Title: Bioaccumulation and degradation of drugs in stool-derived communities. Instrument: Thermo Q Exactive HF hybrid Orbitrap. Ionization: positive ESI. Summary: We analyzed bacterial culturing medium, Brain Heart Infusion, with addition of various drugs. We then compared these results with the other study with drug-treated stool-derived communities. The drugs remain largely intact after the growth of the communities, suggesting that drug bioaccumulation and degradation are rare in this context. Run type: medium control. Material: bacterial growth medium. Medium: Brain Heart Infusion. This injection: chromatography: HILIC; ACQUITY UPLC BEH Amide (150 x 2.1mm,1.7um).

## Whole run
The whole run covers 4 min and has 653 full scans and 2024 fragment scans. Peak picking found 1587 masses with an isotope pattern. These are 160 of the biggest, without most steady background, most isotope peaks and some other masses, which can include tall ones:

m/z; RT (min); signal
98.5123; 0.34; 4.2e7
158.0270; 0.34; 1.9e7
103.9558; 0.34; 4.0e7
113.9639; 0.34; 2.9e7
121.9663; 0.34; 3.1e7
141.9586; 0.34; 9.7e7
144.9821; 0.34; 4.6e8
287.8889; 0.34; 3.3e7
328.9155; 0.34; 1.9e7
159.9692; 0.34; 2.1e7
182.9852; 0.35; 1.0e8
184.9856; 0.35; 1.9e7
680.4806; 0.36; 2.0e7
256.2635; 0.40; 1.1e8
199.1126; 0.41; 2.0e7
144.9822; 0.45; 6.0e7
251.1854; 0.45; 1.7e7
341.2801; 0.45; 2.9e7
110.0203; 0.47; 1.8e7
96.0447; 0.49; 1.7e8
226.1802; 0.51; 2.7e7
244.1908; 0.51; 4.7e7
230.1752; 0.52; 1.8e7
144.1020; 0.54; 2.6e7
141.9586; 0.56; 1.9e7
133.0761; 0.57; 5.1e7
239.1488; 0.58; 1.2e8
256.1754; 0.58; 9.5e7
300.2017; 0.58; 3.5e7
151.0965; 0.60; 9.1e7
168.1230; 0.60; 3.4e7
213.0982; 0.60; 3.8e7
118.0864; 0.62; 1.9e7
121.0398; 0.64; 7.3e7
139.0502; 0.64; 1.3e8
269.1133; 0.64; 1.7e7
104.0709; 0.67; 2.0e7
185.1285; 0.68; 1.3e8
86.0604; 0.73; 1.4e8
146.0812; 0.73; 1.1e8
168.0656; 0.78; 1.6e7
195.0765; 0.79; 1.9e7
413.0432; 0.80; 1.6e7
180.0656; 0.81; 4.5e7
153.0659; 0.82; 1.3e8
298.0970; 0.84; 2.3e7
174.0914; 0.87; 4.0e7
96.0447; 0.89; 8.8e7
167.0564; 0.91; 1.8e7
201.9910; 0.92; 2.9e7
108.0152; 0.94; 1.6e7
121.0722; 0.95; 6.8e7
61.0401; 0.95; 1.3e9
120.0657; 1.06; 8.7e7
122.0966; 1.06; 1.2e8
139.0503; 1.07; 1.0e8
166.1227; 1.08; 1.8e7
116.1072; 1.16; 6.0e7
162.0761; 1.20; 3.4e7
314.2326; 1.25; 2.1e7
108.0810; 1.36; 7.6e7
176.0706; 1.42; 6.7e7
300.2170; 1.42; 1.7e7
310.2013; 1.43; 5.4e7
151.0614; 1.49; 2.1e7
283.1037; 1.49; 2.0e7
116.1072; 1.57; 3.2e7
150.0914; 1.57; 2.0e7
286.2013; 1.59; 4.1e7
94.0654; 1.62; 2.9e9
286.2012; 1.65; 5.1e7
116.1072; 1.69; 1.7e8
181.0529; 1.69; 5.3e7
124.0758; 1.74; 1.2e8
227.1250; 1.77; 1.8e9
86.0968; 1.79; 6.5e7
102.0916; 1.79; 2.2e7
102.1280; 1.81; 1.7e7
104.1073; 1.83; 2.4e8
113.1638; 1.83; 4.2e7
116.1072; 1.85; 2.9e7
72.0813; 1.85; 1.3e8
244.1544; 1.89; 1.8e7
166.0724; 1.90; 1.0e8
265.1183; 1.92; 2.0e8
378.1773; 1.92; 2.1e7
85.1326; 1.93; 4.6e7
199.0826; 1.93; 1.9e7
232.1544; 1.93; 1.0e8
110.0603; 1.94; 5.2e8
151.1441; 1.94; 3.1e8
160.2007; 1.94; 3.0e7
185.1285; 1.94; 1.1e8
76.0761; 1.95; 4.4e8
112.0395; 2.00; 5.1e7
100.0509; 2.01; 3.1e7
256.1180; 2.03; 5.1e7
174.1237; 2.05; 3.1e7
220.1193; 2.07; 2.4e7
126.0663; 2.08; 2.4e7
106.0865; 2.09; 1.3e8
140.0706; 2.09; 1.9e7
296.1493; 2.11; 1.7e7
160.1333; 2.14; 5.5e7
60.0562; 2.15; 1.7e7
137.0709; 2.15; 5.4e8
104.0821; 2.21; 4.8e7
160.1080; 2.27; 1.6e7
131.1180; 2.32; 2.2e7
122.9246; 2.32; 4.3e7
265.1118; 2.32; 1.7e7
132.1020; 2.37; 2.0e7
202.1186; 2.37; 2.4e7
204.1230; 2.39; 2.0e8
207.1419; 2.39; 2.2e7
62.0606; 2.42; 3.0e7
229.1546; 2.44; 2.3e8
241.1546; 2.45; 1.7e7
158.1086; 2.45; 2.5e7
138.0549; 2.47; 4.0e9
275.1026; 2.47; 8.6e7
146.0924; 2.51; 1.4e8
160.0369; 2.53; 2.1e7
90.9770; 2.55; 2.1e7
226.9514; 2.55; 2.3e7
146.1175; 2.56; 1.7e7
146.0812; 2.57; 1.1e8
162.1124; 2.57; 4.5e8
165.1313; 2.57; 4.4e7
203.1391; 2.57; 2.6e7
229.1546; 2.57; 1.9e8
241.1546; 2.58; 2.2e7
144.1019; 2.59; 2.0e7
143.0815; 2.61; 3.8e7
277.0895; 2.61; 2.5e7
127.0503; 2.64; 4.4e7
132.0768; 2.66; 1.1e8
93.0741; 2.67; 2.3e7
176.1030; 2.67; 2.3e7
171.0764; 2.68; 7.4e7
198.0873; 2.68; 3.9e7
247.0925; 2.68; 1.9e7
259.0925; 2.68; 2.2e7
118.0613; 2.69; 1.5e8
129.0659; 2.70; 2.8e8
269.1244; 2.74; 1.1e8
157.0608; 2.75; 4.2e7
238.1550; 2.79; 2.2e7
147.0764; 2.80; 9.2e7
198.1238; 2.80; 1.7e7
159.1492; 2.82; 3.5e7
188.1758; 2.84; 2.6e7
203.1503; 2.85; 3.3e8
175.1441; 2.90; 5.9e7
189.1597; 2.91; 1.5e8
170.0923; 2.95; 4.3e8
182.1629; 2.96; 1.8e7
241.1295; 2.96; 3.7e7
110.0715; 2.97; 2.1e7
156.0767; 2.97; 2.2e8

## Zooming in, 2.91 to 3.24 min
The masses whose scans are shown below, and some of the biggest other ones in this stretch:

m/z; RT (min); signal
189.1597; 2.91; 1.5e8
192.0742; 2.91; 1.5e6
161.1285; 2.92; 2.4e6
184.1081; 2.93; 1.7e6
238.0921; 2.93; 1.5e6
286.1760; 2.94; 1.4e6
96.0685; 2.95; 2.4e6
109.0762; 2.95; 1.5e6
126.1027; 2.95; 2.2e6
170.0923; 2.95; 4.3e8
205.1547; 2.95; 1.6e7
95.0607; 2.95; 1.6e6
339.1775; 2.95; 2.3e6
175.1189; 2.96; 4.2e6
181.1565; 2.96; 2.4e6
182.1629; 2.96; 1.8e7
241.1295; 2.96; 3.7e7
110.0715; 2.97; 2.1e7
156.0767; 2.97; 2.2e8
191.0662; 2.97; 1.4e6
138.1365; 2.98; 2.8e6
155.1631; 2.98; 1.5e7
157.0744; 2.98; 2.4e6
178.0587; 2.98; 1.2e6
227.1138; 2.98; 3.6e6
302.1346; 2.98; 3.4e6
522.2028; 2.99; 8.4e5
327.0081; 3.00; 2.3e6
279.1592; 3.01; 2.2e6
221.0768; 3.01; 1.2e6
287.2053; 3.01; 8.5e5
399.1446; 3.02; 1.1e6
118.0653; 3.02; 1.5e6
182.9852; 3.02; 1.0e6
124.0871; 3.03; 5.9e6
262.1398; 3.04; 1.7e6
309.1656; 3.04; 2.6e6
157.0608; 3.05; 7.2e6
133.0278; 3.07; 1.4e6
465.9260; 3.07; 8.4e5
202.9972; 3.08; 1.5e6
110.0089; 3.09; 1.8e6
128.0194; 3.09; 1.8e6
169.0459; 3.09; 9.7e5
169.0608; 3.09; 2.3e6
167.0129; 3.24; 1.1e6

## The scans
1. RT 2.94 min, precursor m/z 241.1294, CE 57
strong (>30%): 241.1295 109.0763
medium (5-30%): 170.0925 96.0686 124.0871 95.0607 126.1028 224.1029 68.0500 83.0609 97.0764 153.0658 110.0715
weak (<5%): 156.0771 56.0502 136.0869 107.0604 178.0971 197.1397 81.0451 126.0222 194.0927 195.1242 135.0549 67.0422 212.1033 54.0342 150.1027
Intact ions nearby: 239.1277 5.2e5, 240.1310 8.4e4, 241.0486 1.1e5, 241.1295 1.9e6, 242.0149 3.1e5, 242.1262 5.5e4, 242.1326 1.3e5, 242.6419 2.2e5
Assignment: C10H16N4O3, seen as [M+H]+. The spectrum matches Anserine, Cn1cncc1CC(N=C(O)CCN)C(=O)O (MSI level 2).
Annotated peaks:
  68.0500: C4H6N+
  81.0451: C4H5N2+ (piece *c1cncn1C)
  83.0609: C4H7N2+ (piece *c1cncn1C)
  95.0607: C5H7N2+ (piece *Cc1cncn1C)
  97.0764: C5H9N2+ (piece *Cc1cncn1C)
  107.0604: C6H7N2+
  109.0763: C6H9N2+
  124.0871: C6H10N3+
  126.1028: C6H12N3+
  135.0549: C7H7N2O+
  150.1027: C8H12N3+
  153.0658: C7H9N2O2+ (piece *C(Cc1cncn1C)C(=O)O)
  170.0925: C7H12N3O2+
  194.0927: C9H12N3O2+
  197.1397: C9H17N4O+
  212.1033: C9H14N3O3+
  224.1029: C10H14N3O3+
  241.1295: precursor

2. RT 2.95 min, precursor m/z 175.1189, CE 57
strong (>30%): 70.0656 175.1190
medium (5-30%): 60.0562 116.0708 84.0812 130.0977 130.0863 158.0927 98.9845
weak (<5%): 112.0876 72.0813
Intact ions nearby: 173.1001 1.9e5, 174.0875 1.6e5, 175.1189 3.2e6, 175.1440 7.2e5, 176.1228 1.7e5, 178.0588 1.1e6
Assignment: Putatively Arginine (C6H14N4O2, [M+H]+): N=C(N)NCCCC(N)C(=O)O.
Annotated peaks:
  70.0656: C4H8N+
  72.0813: C4H10N+
  112.0876: C5H10N3+
  116.0708: C5H10NO2+ (piece *CCCC(N)C(=O)O)
  130.0977: C5H12N3O+
  158.0927: C6H12N3O2+
  175.1190: precursor

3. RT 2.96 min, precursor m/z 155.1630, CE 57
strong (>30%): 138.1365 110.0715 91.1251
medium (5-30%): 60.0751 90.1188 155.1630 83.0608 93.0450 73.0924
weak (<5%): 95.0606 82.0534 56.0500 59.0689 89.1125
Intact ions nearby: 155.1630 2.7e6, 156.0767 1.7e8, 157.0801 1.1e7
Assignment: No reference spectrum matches. No confident formula. Precursor loses NH3 to 138.1365.

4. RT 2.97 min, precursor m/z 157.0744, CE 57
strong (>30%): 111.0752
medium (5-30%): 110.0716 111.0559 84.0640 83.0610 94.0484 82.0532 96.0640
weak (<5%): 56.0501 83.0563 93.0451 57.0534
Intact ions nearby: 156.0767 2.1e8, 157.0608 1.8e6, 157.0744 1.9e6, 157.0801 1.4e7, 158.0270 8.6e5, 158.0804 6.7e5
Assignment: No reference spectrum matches. No confident formula. By mass alone: 111.0559 C5H7N2O+, 83.0610 C4H7N2+. The spectrum may be mixed.

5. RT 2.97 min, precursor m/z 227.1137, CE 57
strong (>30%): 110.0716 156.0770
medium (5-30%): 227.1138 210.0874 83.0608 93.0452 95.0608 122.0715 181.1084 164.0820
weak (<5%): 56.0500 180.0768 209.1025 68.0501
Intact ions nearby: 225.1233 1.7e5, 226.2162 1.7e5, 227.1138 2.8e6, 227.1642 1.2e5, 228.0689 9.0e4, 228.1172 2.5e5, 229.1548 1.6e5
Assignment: C9H14N4O3, seen as [M+H]+. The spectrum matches Carnosine, NCCC(=O)NC(Cc1c[nH]cn1)C(=O)O (MSI level 2).
Annotated peaks:
  56.0500: C3H6N+
  68.0501: C4H6N+
  83.0608: C4H7N2+ (piece *Cc1c[nH]cn1)
  93.0452: C5H5N2+
  95.0608: C5H7N2+
  110.0716: C5H8N3+ histidine immonium
  122.0715: C6H8N3+
  156.0770: C6H10N3O2+ (piece *NC(Cc1c[nH]cn1)C(=O)O)
  164.0820: C8H10N3O+
  180.0768: C8H10N3O2+
  181.1084: C8H13N4O+
  210.0874: C9H12N3O3+
  227.1138: precursor

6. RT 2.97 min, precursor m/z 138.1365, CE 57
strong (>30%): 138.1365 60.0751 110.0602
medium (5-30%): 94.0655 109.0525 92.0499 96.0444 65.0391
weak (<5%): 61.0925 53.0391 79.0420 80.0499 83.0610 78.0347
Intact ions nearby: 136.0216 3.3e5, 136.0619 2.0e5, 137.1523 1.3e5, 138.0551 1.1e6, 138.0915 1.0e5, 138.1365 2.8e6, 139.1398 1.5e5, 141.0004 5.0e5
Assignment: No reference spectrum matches. No confident formula.

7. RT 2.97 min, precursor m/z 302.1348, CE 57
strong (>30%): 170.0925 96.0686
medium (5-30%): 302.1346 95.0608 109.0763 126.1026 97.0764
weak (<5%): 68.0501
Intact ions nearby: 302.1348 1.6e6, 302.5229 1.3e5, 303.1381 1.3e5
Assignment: Ion formula C12H20N3O6+; adduct and structure open.
Annotated peaks:
  95.0608: C5H7N2+
  97.0764: C5H9N2+
  109.0763: C6H9N2+
  126.1026: C6H12N3+
  170.0925: C7H12N3O2+
  302.1346: precursor
Ranked candidates:
  C[n+]1cc(CC(N)C(=O)O)n(C2OC(CO)C(O)C2O)c1 as [M]+ (0.20)
  Cn1cncc1CC(NC1OC(CO)C(O)C1O)C(=O)O as [M+H]+ (in silico) (0.16)
  something else (0.64)

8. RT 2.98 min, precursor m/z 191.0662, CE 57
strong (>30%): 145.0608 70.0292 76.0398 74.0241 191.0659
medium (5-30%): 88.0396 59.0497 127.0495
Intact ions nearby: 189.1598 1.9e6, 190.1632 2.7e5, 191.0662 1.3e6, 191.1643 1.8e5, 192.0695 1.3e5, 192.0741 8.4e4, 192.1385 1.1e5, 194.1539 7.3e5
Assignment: Tentatively H-ASP(GLY-OH)-OH, NC(CC(=O)NCC(=O)O)C(=O)O (C6H10N2O5, [M+H]+).
Annotated peaks:
  59.0497: C3H7O+
  70.0292: C3H4NO+
  74.0241: C2H4NO2+
  76.0398: C2H6NO2+
  88.0396: C3H6NO2+
  145.0608: C5H9N2O3+
  191.0659: precursor
Ranked candidates for C6H10N2O5 [M+H]+:
  H-ASP(GLY-OH)-OH, NC(CC(=O)NCC(=O)O)C(=O)O (0.56)
  NC(CC(=O)O)C(=O)NCC(=O)O (0.08)
  something else (0.36)

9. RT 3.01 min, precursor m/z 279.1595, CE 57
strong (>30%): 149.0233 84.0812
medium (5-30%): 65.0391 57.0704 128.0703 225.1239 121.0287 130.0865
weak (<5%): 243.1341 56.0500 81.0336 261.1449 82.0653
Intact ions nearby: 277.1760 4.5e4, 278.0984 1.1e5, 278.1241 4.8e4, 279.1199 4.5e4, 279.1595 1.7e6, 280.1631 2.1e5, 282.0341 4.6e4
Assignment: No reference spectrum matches. No confident formula. By mass alone: 149.0233 C8H5O3+, 130.0865 C6H12NO2+, 84.0812 C5H10N+, 65.0391 C5H5+, 57.0704 C4H9+.

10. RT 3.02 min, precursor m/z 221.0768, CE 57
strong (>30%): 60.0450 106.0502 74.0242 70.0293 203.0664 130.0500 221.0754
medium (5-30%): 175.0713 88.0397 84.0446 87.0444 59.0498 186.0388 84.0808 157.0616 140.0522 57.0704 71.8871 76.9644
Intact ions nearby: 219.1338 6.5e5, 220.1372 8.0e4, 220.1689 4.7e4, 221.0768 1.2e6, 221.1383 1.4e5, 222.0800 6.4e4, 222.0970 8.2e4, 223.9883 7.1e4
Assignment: Ion C7H13N2O6+, likely [M+H]+ of C7H12N2O6; structure open.
Annotated peaks:
  57.0704: C4H9+
  59.0498: C3H7O+
  60.0450: C2H6NO+
  70.0293: C3H4NO+
  74.0242: C2H4NO2+
  84.0446: C4H6NO+
  84.0808: C5H10N+
  87.0444: C4H7O2+
  88.0397: C3H6NO2+
  106.0502: C3H8NO3+
  130.0500: C5H8NO3+
  157.0616: C6H9N2O3+
  175.0713: C6H11N2O4+
  203.0664: C7H11N2O5+
  221.0754: precursor
Ranked candidates for C7H12N2O6 [M+H]+:
  beta-Aspartylserine, NC(CC(=O)NC(CO)C(=O)O)C(=O)O (0.43)
  something else (0.57)

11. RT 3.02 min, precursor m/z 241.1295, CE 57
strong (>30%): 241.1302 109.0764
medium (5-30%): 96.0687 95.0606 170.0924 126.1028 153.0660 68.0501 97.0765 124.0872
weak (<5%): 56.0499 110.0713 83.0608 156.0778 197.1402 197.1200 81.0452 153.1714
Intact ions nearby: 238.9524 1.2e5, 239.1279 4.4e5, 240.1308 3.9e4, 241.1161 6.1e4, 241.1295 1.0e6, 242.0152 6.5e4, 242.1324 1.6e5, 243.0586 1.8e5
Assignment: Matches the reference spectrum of Anserine. Formula C10H16N4O3, ion [M+H]+, structure Cn1cncc1CC(N=C(O)CCN)C(=O)O.
Annotated peaks:
  68.0501: C4H6N+
  83.0608: C4H7N2+ (piece *c1cncn1C)
  95.0606: C5H7N2+ (piece *Cc1cncn1C)
  97.0765: C5H9N2+ (piece *Cc1cncn1C)
  109.0764: C6H9N2+
  124.0872: C6H10N3+
  126.1028: C6H12N3+
  153.0660: C7H9N2O2+ (piece *C(Cc1cncn1C)C(=O)O)
  170.0924: C7H12N3O2+
  197.1402: C9H17N4O+
  241.1302: precursor

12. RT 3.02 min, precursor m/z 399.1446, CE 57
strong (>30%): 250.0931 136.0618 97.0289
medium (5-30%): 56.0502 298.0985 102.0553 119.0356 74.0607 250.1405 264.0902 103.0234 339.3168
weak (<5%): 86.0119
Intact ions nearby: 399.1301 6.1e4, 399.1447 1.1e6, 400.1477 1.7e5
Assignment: S-adenosyl-L-methionine, C15H22N6O5S, [M+H]+, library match (level 2). SMILES c12ncn(C3OC(C[S+](C)CCC(N)C(=O)[O-])C(O)C3O)c1ncnc2N.
Annotated peaks:
  56.0502: C3H6N+
  74.0607: C3H8NO+
  97.0289: C5H5O2+
  102.0553: C4H8NO2+
  264.0902: C10H18NO5S+ (piece *C1OC(C[S+](C)CCC(N)C(=O)[O-])C(O)C1O)
  298.0985: C11H16N5O3S+

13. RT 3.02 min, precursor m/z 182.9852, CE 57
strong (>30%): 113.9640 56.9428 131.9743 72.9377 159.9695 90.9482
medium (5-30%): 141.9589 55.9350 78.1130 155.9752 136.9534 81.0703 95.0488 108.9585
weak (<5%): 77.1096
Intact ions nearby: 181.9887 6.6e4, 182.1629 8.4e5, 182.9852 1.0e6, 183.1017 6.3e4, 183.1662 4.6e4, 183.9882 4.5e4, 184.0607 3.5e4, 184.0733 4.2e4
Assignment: Reads as inorganic or metal-containing ion.

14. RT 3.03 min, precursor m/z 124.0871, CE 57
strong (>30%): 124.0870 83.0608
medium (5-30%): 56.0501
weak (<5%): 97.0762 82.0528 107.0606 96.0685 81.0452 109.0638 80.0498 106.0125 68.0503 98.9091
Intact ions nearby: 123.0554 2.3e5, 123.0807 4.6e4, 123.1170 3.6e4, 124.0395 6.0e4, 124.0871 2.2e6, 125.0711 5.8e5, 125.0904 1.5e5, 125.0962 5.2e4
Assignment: Ion formula C6H10N3+; adduct and structure open. May be an in-source fragment.
Annotated peaks:
  56.0501: C3H6N+
  68.0503: C4H6N+
  80.0498: C5H6N+
  81.0452: C4H5N2+
  83.0608: C4H7N2+
  97.0762: C5H9N2+
  107.0606: C6H7N2+
  124.0870: precursor

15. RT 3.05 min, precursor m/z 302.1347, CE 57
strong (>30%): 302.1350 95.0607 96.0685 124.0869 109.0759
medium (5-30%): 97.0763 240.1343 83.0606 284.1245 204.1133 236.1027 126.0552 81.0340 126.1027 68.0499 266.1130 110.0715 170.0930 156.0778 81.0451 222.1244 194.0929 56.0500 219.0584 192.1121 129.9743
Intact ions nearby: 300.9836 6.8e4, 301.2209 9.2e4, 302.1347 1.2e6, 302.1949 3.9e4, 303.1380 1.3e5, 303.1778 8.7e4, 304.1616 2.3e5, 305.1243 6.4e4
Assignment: Ion C12H20N3O6+, likely [M+H]+ of C12H19N3O6; structure open.
Annotated peaks:
  56.0500: C3H6N+
  68.0499: C4H6N+
  81.0340: C5H5O+
  81.0451: C4H5N2+
  83.0606: C4H7N2+
  95.0607: C5H7N2+
  97.0763: C5H9N2+
  109.0759: C6H9N2+
  110.0715: C5H8N3+
  124.0869: C6H10N3+
  126.0552: C6H8NO2+
  126.1027: C6H12N3+
  156.0778: C6H10N3O2+
  170.0930: C7H12N3O2+
  194.0929: C9H12N3O2+
  204.1133: C11H14N3O+
  222.1244: C11H16N3O2+
  236.1027: C11H14N3O3+
  240.1343: C11H18N3O3+
  284.1245: C12H18N3O5+
  302.1350: precursor
Ranked candidates for C12H19N3O6 [M+H]+:
  O=C(O)C(Cc1c[nH]cn1)NCC1(O)CC(O)C(CO)O1 (in silico) (0.10)
  Cn1cncc1CC(NC1OC(CO)C(O)C1O)C(=O)O (in silico) (0.07)
  something else (0.83)

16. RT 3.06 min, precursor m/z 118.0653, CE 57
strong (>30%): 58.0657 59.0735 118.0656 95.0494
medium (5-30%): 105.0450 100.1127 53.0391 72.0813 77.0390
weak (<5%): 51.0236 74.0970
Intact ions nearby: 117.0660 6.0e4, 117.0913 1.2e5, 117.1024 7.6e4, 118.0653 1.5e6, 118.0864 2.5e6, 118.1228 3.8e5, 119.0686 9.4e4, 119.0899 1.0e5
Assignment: Ion formula C8H8N+; adduct and structure open. The spectrum may be mixed.

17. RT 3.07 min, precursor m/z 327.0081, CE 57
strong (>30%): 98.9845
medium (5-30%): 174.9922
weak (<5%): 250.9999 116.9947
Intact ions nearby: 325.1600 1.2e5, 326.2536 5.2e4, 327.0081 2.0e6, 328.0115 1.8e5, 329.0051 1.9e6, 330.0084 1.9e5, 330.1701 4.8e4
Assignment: Ion formula probably C9H19Cl3O4P+.
Ranked candidates for C9H18Cl3O4P [M+H]+:
  Tris(2-chloropropyl) phosphate, CC(Cl)COP(=O)(OCC(C)Cl)OCC(C)Cl (0.39)
  Tris(1-chloro-2-propyl)phosphate, CC(CCl)OP(=O)(OC(C)CCl)OC(C)CCl (0.17)
  bis(1-chloropropan-2-yl) 2-chloropropyl phosphate, CC(Cl)COP(=O)(OC(C)CCl)OC(C)CCl (0.06)
  1-chloropropan-2-yl bis(2-chloropropyl) phosphate, CC(Cl)COP(=O)(OCC(C)Cl)OC(C)CCl (0.04)
  Tris(3-chloropropyl) phosphate, O=P(OCCCCl)(OCCCCl)OCCCCl (0.04)
  something else (0.30)

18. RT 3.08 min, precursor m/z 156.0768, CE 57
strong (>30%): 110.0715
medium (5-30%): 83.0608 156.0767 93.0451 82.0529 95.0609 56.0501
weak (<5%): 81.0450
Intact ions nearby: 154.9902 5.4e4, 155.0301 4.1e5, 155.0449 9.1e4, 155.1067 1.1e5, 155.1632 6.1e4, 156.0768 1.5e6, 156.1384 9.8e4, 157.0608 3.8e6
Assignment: Putatively histidine (C6H9N3O2, [M+H]+): NC(Cc1cnc[nH]1)C(=O)O.
Annotated peaks:
  56.0501: C3H6N+
  81.0450: C4H5N2+ (piece *Cc1cnc[nH]1)
  83.0608: C4H7N2+ (piece *Cc1cnc[nH]1)
  93.0451: C5H5N2+
  95.0609: C5H7N2+
  110.0715: C5H8N3+ histidine immonium
  156.0767: precursor

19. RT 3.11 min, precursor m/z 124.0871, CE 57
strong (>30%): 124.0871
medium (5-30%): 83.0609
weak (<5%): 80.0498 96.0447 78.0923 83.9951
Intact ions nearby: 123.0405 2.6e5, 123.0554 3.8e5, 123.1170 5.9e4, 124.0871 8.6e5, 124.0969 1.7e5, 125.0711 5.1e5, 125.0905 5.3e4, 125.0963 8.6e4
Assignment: Ion formula C6H10N3+; adduct and structure open. May be an in-source fragment.
Annotated peaks:
  80.0498: C5H6N+
  83.0609: C4H7N2+
  124.0871: precursor

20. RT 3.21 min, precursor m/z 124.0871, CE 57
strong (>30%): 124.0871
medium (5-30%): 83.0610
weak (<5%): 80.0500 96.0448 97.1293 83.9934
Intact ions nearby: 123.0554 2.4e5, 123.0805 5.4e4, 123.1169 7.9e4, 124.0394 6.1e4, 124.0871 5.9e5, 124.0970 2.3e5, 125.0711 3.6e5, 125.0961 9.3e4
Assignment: Ion formula C6H10N3+; adduct and structure open. May be an in-source fragment.
Annotated peaks:
  80.0500: C5H6N+
  83.0610: C4H7N2+
  124.0871: precursor

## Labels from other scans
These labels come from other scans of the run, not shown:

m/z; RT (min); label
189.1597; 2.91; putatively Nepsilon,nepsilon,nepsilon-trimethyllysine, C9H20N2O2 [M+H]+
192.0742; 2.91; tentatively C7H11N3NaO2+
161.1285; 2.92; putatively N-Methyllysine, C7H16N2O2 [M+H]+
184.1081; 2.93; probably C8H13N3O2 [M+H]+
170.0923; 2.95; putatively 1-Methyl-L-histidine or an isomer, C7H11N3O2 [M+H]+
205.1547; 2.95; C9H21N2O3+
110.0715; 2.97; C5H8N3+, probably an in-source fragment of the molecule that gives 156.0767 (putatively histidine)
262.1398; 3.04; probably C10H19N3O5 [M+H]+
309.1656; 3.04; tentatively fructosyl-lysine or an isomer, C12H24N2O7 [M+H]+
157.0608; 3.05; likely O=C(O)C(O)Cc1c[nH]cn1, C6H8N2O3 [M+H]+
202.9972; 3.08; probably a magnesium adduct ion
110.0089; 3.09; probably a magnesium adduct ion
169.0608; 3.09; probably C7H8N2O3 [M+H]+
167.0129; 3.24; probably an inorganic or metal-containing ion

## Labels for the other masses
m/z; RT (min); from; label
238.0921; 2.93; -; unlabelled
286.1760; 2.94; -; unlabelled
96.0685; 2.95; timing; probably an in-source fragment of the molecule that gives 241.1295 (putatively Anserine)
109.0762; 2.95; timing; probably an in-source fragment of the molecule that gives 241.1295 (putatively Anserine)
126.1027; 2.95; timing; probably an in-source fragment of the molecule that gives 241.1295 (putatively Anserine)
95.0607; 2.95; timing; probably an in-source fragment of the molecule that gives 241.1295 (putatively Anserine)
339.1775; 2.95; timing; probably [2M+H]+ of the molecule that gives 170.0923 (putatively 1-Methyl-L-histidine or an isomer)
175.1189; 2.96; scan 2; putatively Arginine, C6H14N4O2 [M+H]+
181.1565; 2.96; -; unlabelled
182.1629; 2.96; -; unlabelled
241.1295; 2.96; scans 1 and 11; putatively Anserine, C10H16N4O3 [M+H]+
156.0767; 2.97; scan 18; putatively histidine, C6H9N3O2 [M+H]+
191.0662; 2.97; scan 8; tentatively H-ASP(GLY-OH)-OH, C6H10N2O5 [M+H]+
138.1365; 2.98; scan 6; unlabelled
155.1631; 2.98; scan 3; unlabelled
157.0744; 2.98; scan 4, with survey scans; probably an isotope peak of 156.0767
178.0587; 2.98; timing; probably [M+Na]+ of the molecule that gives 156.0767 (putatively histidine)
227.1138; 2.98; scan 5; putatively Carnosine, C9H14N4O3 [M+H]+
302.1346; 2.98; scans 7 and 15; probably C12H19N3O6 [M+H]+
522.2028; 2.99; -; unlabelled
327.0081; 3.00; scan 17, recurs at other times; tentatively C9H19Cl3O4P+ (perhaps background, or a peak's tail)
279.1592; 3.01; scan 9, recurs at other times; unlabelled (perhaps background, or a peak's tail)
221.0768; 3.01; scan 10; probably C7H12N2O6 [M+H]+
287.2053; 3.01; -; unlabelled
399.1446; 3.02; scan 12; putatively S-adenosyl-L-methionine, C15H22N6O5S [M+H]+
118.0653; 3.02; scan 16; probably C8H8N+ (the spectrum may be mixed)
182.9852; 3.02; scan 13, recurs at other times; probably an inorganic or metal-containing ion (perhaps background, or a peak's tail)
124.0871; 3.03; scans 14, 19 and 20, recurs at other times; C6H10N3+ (perhaps background, or a peak's tail)
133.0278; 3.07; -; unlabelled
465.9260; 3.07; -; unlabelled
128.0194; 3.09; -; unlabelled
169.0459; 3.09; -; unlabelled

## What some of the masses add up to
- At 2.95 min, 2 masses probably come from one molecule, putatively 1-Methyl-L-histidine or an isomer (C7H11N3O2): 170.0923 [M+H]+ and 339.1775 [2M+H]+.
- At 2.96 min, 5 masses probably come from one molecule, putatively Anserine (C10H16N4O3): 241.1295 [M+H]+, 95.0607 fragment, 96.0685 fragment, 109.0762 fragment and 126.1027 fragment.
- At 2.97 min, 3 masses probably come from one molecule, putatively histidine (C6H9N3O2): 156.0767 [M+H]+, 178.0587 [M+Na]+ and 110.0715 fragment.